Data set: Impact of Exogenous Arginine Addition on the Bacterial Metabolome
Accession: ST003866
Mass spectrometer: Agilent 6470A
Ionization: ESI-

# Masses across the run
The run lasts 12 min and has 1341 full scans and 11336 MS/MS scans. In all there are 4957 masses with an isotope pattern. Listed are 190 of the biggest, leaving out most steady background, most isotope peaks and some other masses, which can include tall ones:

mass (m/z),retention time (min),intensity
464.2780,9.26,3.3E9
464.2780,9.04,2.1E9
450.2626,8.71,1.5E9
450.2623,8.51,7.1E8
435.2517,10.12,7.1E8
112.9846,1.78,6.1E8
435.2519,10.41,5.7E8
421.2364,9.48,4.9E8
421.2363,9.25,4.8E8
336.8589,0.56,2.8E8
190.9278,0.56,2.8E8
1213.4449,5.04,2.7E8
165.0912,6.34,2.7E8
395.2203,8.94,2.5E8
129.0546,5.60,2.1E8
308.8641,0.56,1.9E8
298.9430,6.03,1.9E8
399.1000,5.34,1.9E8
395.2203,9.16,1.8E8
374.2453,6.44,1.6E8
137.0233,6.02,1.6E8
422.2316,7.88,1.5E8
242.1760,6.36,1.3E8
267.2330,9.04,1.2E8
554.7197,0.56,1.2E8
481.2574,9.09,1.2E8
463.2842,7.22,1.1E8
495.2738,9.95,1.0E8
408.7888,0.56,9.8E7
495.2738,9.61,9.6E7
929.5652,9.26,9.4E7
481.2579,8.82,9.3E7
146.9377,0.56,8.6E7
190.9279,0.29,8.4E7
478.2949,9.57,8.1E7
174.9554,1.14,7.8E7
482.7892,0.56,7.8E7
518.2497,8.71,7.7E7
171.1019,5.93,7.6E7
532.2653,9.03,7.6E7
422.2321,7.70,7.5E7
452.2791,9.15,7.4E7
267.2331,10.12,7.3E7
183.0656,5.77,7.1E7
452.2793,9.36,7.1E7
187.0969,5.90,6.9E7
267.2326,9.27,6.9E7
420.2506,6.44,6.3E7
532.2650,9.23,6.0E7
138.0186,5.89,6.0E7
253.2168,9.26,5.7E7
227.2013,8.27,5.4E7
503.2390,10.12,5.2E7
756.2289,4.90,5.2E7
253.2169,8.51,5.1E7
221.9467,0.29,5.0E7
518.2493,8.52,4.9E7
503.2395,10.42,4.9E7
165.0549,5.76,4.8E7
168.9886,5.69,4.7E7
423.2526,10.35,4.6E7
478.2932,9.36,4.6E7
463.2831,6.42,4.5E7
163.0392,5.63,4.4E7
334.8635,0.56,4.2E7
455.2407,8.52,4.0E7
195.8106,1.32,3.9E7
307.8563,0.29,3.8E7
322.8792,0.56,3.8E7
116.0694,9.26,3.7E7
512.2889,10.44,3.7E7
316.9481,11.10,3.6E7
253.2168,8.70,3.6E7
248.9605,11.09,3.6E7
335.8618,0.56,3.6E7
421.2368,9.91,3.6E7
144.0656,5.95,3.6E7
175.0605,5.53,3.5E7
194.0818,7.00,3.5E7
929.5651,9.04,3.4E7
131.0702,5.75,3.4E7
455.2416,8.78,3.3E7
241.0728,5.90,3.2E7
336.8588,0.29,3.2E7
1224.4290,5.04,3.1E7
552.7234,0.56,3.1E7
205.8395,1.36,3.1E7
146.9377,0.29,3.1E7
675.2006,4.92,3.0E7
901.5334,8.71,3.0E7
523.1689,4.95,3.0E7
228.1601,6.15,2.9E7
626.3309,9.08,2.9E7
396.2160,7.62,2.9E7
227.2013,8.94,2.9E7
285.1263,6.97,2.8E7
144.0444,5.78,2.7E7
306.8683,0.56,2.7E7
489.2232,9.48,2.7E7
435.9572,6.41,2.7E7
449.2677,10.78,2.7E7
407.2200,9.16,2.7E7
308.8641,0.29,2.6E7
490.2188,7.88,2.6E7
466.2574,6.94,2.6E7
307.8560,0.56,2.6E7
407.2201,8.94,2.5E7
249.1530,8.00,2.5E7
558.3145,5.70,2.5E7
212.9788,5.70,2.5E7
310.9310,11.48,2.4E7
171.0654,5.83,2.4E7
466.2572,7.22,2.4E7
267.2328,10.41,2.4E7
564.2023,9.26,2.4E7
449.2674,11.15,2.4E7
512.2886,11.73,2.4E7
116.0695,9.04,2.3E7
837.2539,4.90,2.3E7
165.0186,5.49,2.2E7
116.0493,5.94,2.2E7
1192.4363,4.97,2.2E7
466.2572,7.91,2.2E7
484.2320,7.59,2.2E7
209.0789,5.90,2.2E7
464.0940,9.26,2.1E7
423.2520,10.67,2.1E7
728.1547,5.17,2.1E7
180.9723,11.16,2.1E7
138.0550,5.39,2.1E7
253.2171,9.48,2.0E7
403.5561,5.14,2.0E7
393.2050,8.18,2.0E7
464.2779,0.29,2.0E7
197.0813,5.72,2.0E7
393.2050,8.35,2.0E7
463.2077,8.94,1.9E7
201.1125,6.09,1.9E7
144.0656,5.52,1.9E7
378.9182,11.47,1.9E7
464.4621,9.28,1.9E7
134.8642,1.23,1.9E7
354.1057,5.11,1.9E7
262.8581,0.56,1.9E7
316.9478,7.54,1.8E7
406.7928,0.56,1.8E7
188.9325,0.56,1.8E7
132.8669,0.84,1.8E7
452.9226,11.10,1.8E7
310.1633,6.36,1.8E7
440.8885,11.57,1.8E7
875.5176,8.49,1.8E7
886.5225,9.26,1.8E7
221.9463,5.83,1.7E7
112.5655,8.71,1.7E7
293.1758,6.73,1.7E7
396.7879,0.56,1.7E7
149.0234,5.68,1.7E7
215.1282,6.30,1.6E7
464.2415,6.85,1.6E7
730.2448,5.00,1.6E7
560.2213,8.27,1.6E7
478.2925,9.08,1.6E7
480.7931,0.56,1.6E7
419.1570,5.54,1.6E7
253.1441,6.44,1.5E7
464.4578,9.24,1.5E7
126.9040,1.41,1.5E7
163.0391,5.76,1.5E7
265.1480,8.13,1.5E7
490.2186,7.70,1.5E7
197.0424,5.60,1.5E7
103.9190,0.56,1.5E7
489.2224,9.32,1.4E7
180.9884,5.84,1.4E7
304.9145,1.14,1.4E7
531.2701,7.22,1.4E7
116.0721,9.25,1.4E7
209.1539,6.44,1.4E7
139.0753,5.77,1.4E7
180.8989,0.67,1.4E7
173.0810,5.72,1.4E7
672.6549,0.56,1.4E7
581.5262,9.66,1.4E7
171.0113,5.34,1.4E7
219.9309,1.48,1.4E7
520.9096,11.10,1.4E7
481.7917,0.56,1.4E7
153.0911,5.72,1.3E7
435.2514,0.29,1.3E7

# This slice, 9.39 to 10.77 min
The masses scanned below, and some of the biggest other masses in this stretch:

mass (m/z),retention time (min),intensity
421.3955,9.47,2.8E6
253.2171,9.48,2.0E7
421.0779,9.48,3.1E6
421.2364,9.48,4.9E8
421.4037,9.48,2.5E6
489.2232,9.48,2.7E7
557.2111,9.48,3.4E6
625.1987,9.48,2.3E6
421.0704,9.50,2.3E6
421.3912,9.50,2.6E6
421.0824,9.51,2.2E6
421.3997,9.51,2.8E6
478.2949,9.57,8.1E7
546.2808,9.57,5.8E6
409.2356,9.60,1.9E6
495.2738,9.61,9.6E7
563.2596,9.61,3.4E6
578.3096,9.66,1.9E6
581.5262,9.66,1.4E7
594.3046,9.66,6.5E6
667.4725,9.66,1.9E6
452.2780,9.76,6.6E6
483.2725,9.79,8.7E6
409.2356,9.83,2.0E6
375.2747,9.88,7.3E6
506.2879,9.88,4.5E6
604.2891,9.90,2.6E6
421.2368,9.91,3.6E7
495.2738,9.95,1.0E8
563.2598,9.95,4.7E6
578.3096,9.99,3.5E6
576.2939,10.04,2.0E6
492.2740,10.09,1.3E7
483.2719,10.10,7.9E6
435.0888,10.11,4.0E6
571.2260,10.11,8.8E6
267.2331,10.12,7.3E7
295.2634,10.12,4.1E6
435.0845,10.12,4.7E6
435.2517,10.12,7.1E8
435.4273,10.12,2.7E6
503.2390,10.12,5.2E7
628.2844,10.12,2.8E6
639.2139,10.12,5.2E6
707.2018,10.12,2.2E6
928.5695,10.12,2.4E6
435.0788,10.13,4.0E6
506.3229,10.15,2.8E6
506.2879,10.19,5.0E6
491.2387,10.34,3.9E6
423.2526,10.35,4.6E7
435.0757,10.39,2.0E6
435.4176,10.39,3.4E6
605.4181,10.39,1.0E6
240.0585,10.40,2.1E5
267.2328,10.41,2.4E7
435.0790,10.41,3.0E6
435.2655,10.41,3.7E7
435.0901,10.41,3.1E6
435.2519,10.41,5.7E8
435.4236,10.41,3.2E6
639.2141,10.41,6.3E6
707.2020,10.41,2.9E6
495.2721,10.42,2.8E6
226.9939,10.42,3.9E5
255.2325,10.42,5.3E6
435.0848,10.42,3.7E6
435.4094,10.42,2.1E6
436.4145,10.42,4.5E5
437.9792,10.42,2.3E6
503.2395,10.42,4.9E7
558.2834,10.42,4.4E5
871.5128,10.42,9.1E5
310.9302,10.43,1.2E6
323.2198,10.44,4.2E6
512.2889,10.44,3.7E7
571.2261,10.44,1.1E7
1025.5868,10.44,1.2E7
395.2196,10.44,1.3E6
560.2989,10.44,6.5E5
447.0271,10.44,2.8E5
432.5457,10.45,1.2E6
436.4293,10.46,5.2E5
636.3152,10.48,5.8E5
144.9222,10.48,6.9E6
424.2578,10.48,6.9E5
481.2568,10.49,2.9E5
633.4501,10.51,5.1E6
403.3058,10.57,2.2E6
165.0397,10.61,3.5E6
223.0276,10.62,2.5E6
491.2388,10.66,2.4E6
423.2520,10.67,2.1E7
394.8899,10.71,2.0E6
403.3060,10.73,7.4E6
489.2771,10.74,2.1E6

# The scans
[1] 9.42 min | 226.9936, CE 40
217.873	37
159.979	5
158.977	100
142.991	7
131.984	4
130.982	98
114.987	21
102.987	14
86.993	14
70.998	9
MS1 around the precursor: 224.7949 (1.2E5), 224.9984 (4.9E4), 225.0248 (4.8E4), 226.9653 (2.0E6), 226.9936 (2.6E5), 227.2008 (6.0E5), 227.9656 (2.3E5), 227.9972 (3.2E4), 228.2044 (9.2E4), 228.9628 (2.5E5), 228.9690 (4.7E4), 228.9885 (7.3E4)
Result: Tentative composition C5H2F7O2-. The call may need more than this one scan. Much of the strong signal is not assigned to this ion. The spectrum may be mixed.

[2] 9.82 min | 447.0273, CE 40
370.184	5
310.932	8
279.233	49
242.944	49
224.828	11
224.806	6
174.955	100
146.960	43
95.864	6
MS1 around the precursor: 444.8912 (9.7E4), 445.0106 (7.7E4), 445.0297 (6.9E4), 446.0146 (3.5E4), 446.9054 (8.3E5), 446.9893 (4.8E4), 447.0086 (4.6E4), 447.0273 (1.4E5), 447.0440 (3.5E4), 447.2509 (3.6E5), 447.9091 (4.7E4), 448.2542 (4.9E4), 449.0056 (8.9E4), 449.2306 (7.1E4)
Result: Likely inorganic or metal-containing ion. The spectrum may be mixed.

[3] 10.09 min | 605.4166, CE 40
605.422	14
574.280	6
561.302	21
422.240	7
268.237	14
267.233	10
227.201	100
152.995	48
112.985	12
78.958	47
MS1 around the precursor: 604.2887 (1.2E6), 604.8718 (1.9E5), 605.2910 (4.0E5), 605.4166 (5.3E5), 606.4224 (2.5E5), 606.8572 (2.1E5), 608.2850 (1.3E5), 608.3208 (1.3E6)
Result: Likely formula C32H63O8P ([M-H]-, ion C32H62O8P-). Likely class: Glycerophospholipids.
Peak assignments:
- 78.958: O3P-
- 152.995: C3H6O5P-
- 227.201: C14H27O2-
- 267.233: C17H31O2-
- 605.422: precursor

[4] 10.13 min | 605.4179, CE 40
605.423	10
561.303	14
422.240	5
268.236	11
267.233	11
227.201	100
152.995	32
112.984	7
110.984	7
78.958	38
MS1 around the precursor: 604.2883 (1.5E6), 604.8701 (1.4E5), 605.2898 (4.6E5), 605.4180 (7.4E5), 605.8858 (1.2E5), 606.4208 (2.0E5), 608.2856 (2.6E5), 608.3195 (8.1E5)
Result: Likely formula C32H63O8P ([M-H]-, ion C32H62O8P-). Likely class: Glycerophospholipids.
Peak assignments:
- 78.958: O3P-
- 110.984: CH4O4P-
- 152.995: C3H6O5P-
- 227.201: C14H27O2-
- 267.233: C17H31O2-

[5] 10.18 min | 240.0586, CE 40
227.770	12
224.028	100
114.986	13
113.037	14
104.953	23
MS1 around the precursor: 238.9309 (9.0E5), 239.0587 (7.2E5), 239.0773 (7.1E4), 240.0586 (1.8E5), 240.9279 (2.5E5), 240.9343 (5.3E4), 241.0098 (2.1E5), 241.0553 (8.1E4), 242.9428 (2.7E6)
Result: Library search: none. Candidate ion formulas, none certain: C15H11ClN-, score 0.39.

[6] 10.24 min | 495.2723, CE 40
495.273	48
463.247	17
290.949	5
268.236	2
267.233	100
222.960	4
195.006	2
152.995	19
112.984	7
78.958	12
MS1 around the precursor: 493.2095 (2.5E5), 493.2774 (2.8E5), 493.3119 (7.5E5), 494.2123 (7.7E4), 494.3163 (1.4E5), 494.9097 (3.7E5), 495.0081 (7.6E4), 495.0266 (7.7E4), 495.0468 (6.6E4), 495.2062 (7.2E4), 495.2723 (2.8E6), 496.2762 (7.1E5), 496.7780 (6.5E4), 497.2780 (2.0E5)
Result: Lipid: LPG 17:1 (C23H45O9P, [M-H]-). Double-bond position and branching are not determined.
Peak assignments:
- 78.958: O3P-
- 152.995: C3H6O5P-
- 267.233: C17H31O2-
- 463.247: C22H40O8P-
- 495.273: precursor

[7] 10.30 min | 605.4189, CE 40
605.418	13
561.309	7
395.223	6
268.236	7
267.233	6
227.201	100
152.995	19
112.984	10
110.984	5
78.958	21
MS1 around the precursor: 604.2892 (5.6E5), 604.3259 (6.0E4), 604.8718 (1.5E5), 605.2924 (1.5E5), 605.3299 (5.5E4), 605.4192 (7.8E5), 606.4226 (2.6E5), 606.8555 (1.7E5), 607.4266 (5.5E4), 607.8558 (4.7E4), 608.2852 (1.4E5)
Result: Likely formula C32H63O8P ([M-H]-, ion C32H62O8P-). Likely class: Glycerophospholipids.
Peak assignments:
- 78.958: O3P-
- 110.984: CH4O4P-
- 152.995: C3H6O5P-
- 227.201: C14H27O2-
- 267.233: C17H31O2-
- 605.418: precursor

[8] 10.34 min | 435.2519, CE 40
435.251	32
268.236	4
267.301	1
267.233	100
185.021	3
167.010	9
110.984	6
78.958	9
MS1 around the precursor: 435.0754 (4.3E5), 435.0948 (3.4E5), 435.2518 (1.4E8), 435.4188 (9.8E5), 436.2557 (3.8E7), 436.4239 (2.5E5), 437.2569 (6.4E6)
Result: [M-H]- of LPA 18:1, C21H41O7P.
Peak assignments:
- 78.958: O3P-
- 110.984: CH4O4P-
- 167.010: C4H8O5P-
- 267.233: C17H31O2-
- 435.251: precursor

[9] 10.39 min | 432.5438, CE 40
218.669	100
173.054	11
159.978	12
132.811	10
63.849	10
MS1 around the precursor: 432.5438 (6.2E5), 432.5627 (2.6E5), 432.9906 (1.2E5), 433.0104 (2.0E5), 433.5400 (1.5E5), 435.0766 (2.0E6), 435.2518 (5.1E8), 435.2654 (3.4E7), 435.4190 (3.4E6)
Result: Likely inorganic or metal-containing ion. A better scan would help confirm this.

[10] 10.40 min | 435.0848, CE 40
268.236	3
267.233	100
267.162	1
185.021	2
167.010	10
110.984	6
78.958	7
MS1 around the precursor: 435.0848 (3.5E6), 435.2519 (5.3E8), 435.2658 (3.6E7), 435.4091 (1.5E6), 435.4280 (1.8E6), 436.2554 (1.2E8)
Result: Likely multiply charged ion. Another ion of the same compound would help confirm this. The spectrum may be mixed.

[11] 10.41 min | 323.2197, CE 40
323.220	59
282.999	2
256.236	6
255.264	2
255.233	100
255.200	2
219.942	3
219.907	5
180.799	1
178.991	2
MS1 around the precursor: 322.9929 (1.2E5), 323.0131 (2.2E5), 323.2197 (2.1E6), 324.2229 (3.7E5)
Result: Ion formula C17H32NaO4-; adduct and structure open. Likely class: Fatty Acyls. Another ion of the same compound would help confirm this.
Peak assignments:
- 255.233: C16H31O2-
- 323.220: precursor

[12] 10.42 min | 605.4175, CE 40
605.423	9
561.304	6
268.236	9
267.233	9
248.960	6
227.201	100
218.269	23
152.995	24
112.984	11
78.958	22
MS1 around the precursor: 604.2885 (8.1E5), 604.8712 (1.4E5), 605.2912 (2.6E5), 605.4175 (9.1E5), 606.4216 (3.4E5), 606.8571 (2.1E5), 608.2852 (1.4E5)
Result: Likely formula C32H63O8P ([M-H]-, ion C32H62O8P-).
Peak assignments:
- 78.958: O3P-
- 152.995: C3H6O5P-
- 227.201: C14H27O2-
- 267.233: C17H31O2-

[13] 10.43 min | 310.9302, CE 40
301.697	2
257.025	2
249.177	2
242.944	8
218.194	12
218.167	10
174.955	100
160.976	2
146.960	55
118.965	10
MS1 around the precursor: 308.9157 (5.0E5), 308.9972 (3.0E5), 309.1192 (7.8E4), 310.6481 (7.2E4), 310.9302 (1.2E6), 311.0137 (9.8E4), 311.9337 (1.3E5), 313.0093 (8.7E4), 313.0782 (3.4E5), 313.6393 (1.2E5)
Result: Likely inorganic or metal-containing ion.

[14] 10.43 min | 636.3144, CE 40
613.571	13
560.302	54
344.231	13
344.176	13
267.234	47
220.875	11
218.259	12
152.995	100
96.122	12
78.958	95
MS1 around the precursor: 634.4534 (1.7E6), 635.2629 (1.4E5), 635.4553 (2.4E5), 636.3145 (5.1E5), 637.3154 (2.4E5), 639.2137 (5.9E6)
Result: Tentatively the lipid PS 23:2;O2 (C29H52NO12P, [M-H]-).
Peak assignments:
- 78.958: O3P-
- 152.995: C3H6O5P-
- 267.234: C17H31O2-
- 344.231: C18H35NO3P-

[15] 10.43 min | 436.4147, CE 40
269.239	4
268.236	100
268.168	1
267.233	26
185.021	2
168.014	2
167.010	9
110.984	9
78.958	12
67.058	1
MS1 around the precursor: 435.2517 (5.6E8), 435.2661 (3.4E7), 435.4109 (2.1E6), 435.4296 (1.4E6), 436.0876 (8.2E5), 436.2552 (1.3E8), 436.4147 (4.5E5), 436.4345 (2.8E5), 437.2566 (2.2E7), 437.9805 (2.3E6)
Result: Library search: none. Candidate ion formulas, none certain: C28H54NO2-, score 0.54. The first would be C28H55NO2 as [M-H]-. The spectrum may be mixed.

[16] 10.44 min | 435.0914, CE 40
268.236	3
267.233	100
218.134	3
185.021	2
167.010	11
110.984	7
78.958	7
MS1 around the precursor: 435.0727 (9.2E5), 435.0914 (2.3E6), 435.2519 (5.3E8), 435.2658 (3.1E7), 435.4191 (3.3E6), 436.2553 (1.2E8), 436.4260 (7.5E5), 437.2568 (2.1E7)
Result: Likely multiply charged ion. Another ion of the same compound would help confirm this. The spectrum may be mixed.

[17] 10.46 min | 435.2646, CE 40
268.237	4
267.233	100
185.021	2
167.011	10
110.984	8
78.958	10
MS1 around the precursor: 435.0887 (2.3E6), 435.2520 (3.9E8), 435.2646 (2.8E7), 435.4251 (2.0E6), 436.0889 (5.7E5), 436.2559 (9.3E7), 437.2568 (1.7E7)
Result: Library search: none. Candidate ion formulas, none certain: C20H40N2O6P-, score 0.10. The spectrum may be mixed.

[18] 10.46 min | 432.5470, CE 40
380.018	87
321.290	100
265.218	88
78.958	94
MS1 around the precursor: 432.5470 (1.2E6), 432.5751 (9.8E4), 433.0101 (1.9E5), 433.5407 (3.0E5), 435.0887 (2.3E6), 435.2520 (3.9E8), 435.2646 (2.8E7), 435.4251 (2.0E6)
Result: Likely inorganic or metal-containing ion. A better scan would help confirm this.

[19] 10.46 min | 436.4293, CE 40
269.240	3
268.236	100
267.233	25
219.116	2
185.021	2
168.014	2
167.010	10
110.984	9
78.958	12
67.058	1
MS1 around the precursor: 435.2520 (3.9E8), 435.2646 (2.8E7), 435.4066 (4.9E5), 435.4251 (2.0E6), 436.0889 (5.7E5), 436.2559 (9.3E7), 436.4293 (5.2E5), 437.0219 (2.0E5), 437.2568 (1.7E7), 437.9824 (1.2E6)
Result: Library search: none. Candidate ion formulas, none certain: C27H54N3O-, score 0.08. The spectrum may be mixed.

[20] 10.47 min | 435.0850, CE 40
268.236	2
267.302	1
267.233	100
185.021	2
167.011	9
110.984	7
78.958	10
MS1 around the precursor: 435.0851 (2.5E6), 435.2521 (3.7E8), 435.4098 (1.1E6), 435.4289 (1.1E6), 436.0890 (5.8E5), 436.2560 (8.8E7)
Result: Likely multiply charged ion. Another ion of the same compound would help confirm this. The spectrum may be mixed.

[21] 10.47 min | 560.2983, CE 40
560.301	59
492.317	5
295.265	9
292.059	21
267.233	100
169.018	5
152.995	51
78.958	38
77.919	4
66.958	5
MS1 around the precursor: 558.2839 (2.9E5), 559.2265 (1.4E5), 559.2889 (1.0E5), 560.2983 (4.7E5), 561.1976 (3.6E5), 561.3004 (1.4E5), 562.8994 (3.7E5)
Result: Ion formula C27H47NO9P-; adduct and structure open.
Peak assignments:
- 78.958: O3P-
- 152.995: C3H6O5P-
- 267.233: C17H31O2-
- 295.265: C19H35O2-
- 560.301: precursor

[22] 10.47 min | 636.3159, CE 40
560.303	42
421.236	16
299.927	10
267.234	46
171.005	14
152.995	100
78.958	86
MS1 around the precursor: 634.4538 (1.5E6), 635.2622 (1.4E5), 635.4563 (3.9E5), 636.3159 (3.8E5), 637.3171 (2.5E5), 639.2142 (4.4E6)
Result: Tentatively the lipid PS 23:2;O2 (C29H52NO12P, [M-H]-).
Peak assignments:
- 78.958: O3P-
- 152.995: C3H6O5P-
- 171.005: C3H8O6P-
- 267.234: C17H31O2-

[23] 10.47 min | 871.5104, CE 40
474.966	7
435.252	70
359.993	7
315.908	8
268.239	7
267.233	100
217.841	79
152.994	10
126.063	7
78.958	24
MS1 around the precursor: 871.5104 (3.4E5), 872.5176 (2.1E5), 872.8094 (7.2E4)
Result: Comes out with scan 8, and the two masses fit one molecule, C21H41O7P, as [M-H]- there and [2M-H]- here. The ion is then C42H81O14P2-.
Peak assignments:
- 78.958: O3P-
- 152.994: C3H6O5P-

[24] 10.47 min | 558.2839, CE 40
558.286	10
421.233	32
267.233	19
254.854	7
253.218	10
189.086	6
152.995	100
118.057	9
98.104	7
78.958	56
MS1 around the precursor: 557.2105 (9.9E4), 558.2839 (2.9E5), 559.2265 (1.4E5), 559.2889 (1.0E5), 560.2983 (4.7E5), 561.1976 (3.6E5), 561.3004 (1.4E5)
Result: Tentatively the lipid LPS 21:4 (C27H46NO9P, [M-H]-).
Peak assignments:
- 78.958: O3P-
- 152.995: C3H6O5P-
- 253.218: C16H29O2-
- 267.233: C17H31O2-
- 421.233: C20H38O7P-
- 558.286: precursor

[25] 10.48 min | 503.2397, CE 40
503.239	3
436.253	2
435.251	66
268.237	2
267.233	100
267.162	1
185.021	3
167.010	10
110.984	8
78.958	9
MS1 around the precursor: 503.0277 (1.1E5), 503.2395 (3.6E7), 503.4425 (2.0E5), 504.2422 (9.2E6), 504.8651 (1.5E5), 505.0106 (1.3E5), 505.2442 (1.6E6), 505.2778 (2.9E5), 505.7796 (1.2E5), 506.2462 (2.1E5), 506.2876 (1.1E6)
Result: Appears at about the same time as scan 8, and together they fit one molecule, C21H41O7P, as [M-H]- there and [M-H+HCOONa]- here. Probably LPA 18:1, C21H41O7P, as [M-H+HCOONa]-. Another ion of the same compound would help confirm this.
Peak assignments:
- 78.958: O3P-
- 267.233: C17H31O2-
- 503.239: precursor

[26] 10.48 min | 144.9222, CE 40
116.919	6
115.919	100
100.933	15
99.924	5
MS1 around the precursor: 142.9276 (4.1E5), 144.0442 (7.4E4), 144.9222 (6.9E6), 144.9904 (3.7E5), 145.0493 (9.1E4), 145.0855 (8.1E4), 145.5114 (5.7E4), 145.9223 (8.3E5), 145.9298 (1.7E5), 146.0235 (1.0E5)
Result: Probably not a sample metabolite as such: iron adduct ion, FeC2HO4-.

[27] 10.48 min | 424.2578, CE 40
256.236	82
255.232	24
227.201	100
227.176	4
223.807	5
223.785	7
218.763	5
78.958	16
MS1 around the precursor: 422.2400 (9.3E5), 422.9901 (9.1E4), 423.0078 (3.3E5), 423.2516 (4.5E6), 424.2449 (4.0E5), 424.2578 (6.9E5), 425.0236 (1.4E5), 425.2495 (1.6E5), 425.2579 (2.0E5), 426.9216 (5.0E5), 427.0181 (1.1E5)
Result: Tentative composition C20H40O7P-. The selected precursor is its M+1 isotope peak.

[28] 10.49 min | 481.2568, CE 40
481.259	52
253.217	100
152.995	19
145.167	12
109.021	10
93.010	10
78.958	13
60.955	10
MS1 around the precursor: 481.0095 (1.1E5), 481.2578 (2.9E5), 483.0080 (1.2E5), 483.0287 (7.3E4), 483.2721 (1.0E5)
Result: Ion formula C22H42O9P-; adduct and structure open. Likely class: Glycerophospholipids.
Peak assignments:
- 78.958: O3P-
- 152.995: C3H6O5P-
- 253.217: C16H29O2-
- 481.259: precursor

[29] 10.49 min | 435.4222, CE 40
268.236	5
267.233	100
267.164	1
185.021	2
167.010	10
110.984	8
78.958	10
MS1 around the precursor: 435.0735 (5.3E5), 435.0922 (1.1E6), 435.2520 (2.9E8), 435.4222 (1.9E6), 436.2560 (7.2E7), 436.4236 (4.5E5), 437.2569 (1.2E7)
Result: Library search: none. Candidate ion formulas, none certain: C29H55O2-, score 0.40. The spectrum may be mixed.

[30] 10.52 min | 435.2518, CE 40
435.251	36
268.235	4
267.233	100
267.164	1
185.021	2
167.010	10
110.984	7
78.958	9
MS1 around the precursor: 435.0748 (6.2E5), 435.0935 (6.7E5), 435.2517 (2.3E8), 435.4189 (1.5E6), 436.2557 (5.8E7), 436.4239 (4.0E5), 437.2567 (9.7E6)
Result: [M-H]- of LPA 18:1, C21H41O7P.
Peak assignments:
- 78.958: O3P-
- 110.984: CH4O4P-
- 167.010: C4H8O5P-
- 267.233: C17H31O2-
- 435.251: precursor

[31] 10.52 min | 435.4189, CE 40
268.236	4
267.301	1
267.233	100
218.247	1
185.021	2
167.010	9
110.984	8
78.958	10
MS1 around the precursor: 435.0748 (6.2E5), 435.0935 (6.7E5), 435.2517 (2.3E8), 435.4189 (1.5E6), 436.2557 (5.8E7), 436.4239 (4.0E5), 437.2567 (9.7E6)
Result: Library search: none. Candidate ion formulas, none certain: C29H55O2-, score 0.66. The first would be C29H56O2 as [M-H]-. The spectrum may be mixed.

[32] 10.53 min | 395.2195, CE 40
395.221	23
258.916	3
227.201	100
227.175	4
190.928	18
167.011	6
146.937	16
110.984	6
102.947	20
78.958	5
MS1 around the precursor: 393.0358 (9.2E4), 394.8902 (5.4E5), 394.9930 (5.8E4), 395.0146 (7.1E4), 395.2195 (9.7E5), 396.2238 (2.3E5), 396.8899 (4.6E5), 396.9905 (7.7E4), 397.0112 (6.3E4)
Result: Tentative composition C18H36O7P-. Another ion of the same compound would help confirm this.
Peak assignments:
- 78.958: O3P-
- 110.984: CH4O4P-
- 167.011: C4H8O5P-
- 227.201: C14H27O2-
- 395.221: precursor

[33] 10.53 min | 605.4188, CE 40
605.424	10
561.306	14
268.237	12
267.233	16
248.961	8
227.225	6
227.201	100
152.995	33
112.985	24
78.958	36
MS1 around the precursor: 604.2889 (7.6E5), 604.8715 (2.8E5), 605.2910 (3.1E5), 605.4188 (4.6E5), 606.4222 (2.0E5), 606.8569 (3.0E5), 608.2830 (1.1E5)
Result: Likely formula C32H63O8P ([M-H]-, ion C32H62O8P-).
Peak assignments:
- 78.958: O3P-
- 152.995: C3H6O5P-
- 227.201: C14H27O2-
- 267.233: C17H31O2-

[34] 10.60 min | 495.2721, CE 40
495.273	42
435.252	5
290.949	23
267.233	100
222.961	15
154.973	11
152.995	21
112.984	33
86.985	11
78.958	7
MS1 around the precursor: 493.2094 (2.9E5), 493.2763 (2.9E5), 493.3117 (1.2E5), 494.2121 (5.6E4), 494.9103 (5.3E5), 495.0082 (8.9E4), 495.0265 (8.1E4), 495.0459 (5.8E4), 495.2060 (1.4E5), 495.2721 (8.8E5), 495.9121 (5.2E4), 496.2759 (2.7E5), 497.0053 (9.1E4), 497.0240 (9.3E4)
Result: Ion formula C23H44O9P-; adduct and structure open. Likely class: Glycerophospholipids.
Peak assignments:
- 78.958: O3P-
- 152.995: C3H6O5P-
- 154.973: C2H4O6P-
- 267.233: C17H31O2-
- 435.252: C21H40O7P-
- 495.273: precursor

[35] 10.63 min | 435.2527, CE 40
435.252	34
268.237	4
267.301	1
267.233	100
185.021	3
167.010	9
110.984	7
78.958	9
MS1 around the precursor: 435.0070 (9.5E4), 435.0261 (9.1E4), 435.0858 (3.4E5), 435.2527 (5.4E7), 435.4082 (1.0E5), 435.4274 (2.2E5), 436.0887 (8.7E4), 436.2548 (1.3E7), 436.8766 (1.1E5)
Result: [M-H]- of LPA 18:1, C21H41O7P.
Peak assignments:
- 78.958: O3P-
- 110.984: CH4O4P-
- 167.010: C4H8O5P-
- 267.233: C17H31O2-
- 435.252: precursor

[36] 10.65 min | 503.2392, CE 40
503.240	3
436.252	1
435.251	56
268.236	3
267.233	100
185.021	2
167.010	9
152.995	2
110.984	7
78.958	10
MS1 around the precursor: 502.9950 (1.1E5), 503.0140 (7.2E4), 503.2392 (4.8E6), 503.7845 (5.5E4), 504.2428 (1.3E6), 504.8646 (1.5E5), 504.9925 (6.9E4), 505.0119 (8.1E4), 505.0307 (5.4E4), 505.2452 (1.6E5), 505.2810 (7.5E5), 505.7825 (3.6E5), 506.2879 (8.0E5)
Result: This mass peaks at the same time as that of scan 8, and together they fit one molecule, C21H41O7P, as [M-H]- there and [M-H+HCOONa]- here. Probably LPA 18:1, C21H41O7P, as [M-H+HCOONa]-. Another ion of the same compound would help confirm this.
Peak assignments:
- 78.958: O3P-
- 267.233: C17H31O2-
- 503.240: precursor

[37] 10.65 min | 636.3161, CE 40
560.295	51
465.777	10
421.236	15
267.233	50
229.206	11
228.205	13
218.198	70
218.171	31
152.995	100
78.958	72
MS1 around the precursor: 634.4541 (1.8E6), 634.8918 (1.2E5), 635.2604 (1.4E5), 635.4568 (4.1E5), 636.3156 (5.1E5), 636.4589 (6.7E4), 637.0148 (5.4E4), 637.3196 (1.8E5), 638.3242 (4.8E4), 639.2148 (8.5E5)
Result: Tentatively the lipid PS 23:2;O2 (C29H52NO12P, [M-H]-).
Peak assignments:
- 78.958: O3P-
- 152.995: C3H6O5P-
- 267.233: C17H31O2-
- 560.295: C27H47NO9P-

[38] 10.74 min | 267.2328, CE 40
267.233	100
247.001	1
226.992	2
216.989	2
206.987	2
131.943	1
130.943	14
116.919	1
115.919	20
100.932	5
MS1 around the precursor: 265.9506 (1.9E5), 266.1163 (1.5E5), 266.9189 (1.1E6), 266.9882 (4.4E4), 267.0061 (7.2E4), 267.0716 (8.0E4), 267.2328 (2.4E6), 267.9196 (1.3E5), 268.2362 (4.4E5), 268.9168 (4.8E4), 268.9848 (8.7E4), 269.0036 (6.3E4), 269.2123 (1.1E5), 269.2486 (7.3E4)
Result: This mass peaks at the same time as that of scan 8, which has this ion among its fragments, so it may be a piece formed before the scan. Going by this scan only: Ion formula C17H31O2-; adduct and structure open. May be an in-source fragment.

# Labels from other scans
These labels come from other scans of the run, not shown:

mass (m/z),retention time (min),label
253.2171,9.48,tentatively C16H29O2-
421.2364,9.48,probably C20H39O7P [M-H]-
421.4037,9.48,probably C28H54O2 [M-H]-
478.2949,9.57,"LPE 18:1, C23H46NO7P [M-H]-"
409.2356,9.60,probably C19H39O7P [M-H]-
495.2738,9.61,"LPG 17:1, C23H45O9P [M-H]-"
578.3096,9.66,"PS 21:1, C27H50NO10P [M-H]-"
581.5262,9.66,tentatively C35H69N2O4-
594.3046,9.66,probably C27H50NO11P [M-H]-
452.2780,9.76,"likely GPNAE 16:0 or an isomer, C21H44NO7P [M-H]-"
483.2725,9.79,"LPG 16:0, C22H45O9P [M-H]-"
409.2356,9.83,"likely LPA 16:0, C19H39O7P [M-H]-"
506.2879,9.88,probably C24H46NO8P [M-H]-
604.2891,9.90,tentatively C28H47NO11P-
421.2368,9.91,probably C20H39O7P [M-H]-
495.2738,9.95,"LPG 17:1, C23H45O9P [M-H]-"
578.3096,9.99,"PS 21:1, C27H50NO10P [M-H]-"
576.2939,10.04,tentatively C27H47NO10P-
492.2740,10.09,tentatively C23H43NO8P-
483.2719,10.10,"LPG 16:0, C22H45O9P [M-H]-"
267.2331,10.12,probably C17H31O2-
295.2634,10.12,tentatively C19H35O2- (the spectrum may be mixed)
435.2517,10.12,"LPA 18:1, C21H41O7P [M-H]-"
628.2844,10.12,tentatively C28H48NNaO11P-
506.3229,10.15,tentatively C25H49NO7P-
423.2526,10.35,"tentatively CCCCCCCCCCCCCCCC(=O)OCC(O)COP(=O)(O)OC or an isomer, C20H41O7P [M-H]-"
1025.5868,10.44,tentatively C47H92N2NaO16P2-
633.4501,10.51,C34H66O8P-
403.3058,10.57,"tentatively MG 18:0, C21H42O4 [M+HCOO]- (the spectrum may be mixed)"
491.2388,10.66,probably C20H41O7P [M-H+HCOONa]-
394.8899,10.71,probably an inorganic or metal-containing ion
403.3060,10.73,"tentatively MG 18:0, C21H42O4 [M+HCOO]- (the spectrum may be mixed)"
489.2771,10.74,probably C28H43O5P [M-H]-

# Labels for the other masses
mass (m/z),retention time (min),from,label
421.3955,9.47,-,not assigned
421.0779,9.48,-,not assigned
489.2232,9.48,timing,probably [M-H+HCOONa]- of the molecule that gives 421.2364 (C20H39O7P)
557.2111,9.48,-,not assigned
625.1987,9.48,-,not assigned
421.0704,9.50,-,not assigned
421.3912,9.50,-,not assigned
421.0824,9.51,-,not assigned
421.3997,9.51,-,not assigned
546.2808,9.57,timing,probably [M-H+HCOONa]- of the molecule that gives 478.2949 (LPE 18:1)
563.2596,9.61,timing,probably [M-H+HCOONa]- of the molecule that gives 495.2738 (LPG 17:1)
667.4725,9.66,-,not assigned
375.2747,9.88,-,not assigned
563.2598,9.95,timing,probably [M-H+HCOONa]- of the molecule that gives 495.2738 (LPG 17:1)
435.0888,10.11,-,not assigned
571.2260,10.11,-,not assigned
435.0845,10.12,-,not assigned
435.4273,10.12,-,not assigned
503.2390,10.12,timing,probably [M-H+HCOONa]- of the molecule that gives 435.2517 (LPA 18:1)
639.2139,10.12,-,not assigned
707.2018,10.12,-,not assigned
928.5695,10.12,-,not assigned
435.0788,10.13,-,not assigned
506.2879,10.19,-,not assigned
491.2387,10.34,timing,probably [M-H+HCOONa]- of the molecule that gives 423.2526 (tentatively CCCCCCCCCCCCCCCC(=O)OCC(O)COP(=O)(O)OC or an isomer)
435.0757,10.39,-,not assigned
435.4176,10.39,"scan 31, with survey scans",probably an isotope peak of 435.0848
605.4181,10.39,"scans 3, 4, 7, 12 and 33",probably C32H63O8P [M-H]-
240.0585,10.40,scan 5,not assigned
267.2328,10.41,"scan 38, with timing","C17H31O2-, probably an in-source fragment of the molecule that gives 435.2519 (LPA 18:1)"
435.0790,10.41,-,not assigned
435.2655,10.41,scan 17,not assigned
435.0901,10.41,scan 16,probably a multiply charged ion
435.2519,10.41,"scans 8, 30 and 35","LPA 18:1, C21H41O7P [M-H]-"
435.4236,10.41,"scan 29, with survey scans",probably an isotope peak of 435.0901
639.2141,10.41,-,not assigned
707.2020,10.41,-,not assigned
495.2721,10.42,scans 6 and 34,"LPG 17:1, C23H45O9P [M-H]-"
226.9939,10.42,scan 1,tentatively C5H2F7O2- (the spectrum may be mixed)
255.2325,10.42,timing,probably an in-source fragment of the molecule that gives 323.2198 (C17H32NaO4-)
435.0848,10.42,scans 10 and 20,probably a multiply charged ion
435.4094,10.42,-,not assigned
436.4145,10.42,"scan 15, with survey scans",probably an isotope peak of 435.4094
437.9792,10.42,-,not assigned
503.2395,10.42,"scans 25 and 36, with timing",probably [M-H+HCOONa]- of the molecule that gives 435.2519 (LPA 18:1)
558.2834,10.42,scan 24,"tentatively LPS 21:4, C27H46NO9P [M-H]-"
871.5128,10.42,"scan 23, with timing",probably [2M-H]- of the molecule that gives 435.2519 (LPA 18:1)
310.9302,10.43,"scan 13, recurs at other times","probably an inorganic or metal-containing ion (perhaps background, or a peak's tail)"
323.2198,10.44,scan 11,probably C17H32NaO4-
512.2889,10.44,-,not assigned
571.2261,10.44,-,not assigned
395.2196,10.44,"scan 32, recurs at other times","tentatively C18H36O7P- (perhaps background, or a peak's tail)"
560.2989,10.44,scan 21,C27H47NO9P-
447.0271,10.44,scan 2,probably an inorganic or metal-containing ion
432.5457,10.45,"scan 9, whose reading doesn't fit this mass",not assigned
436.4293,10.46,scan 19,not assigned
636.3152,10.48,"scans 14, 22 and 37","tentatively PS 23:2;O2, C29H52NO12P [M-H]-"
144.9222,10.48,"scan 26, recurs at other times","probably an iron adduct ion (perhaps background, or a peak's tail)"
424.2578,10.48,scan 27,perhaps an isotope peak of C20H40O7P-
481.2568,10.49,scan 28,C22H42O9P-
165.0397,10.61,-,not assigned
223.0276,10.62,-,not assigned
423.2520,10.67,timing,probably [M-H]- of the molecule that gives 491.2388 (C20H41O7P)

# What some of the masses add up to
- At 9.48 min, 2 masses probably come from one molecule, C20H39O7P: 421.2364 [M-H]- and 489.2232 [M-H+HCOONa]-.
- At 9.57 min, 2 masses probably come from one molecule, LPE 18:1 (C23H46NO7P): 478.2949 [M-H]- and 546.2808 [M-H+HCOONa]-.
- At 9.61 min, 2 masses probably come from one molecule, LPG 17:1 (C23H45O9P): 495.2738 [M-H]- and 563.2596 [M-H+HCOONa]-.
- At 9.95 min, 2 masses probably come from one molecule, LPG 17:1 (C23H45O9P): 495.2738 [M-H]- and 563.2598 [M-H+HCOONa]-.
- At 10.12 min, 2 masses probably come from one molecule, LPA 18:1 (C21H41O7P): 435.2517 [M-H]- and 503.2390 [M-H+HCOONa]-.
- At 10.35 min, 2 masses probably come from one molecule, tentatively CCCCCCCCCCCCCCCC(=O)OCC(O)COP(=O)(O)OC or an isomer (C20H41O7P): 423.2526 [M-H]- and 491.2387 [M-H+HCOONa]-.
- At 10.41 min, 4 masses probably come from one molecule, LPA 18:1 (C21H41O7P): 435.2519 [M-H]-, 503.2395 [M-H+HCOONa]-, 871.5128 [2M-H]- and 267.2328 fragment.
- At 10.66 min, 2 masses probably come from one molecule, C20H41O7P: 491.2388 [M-H+HCOONa]- and 423.2520 [M-H]-.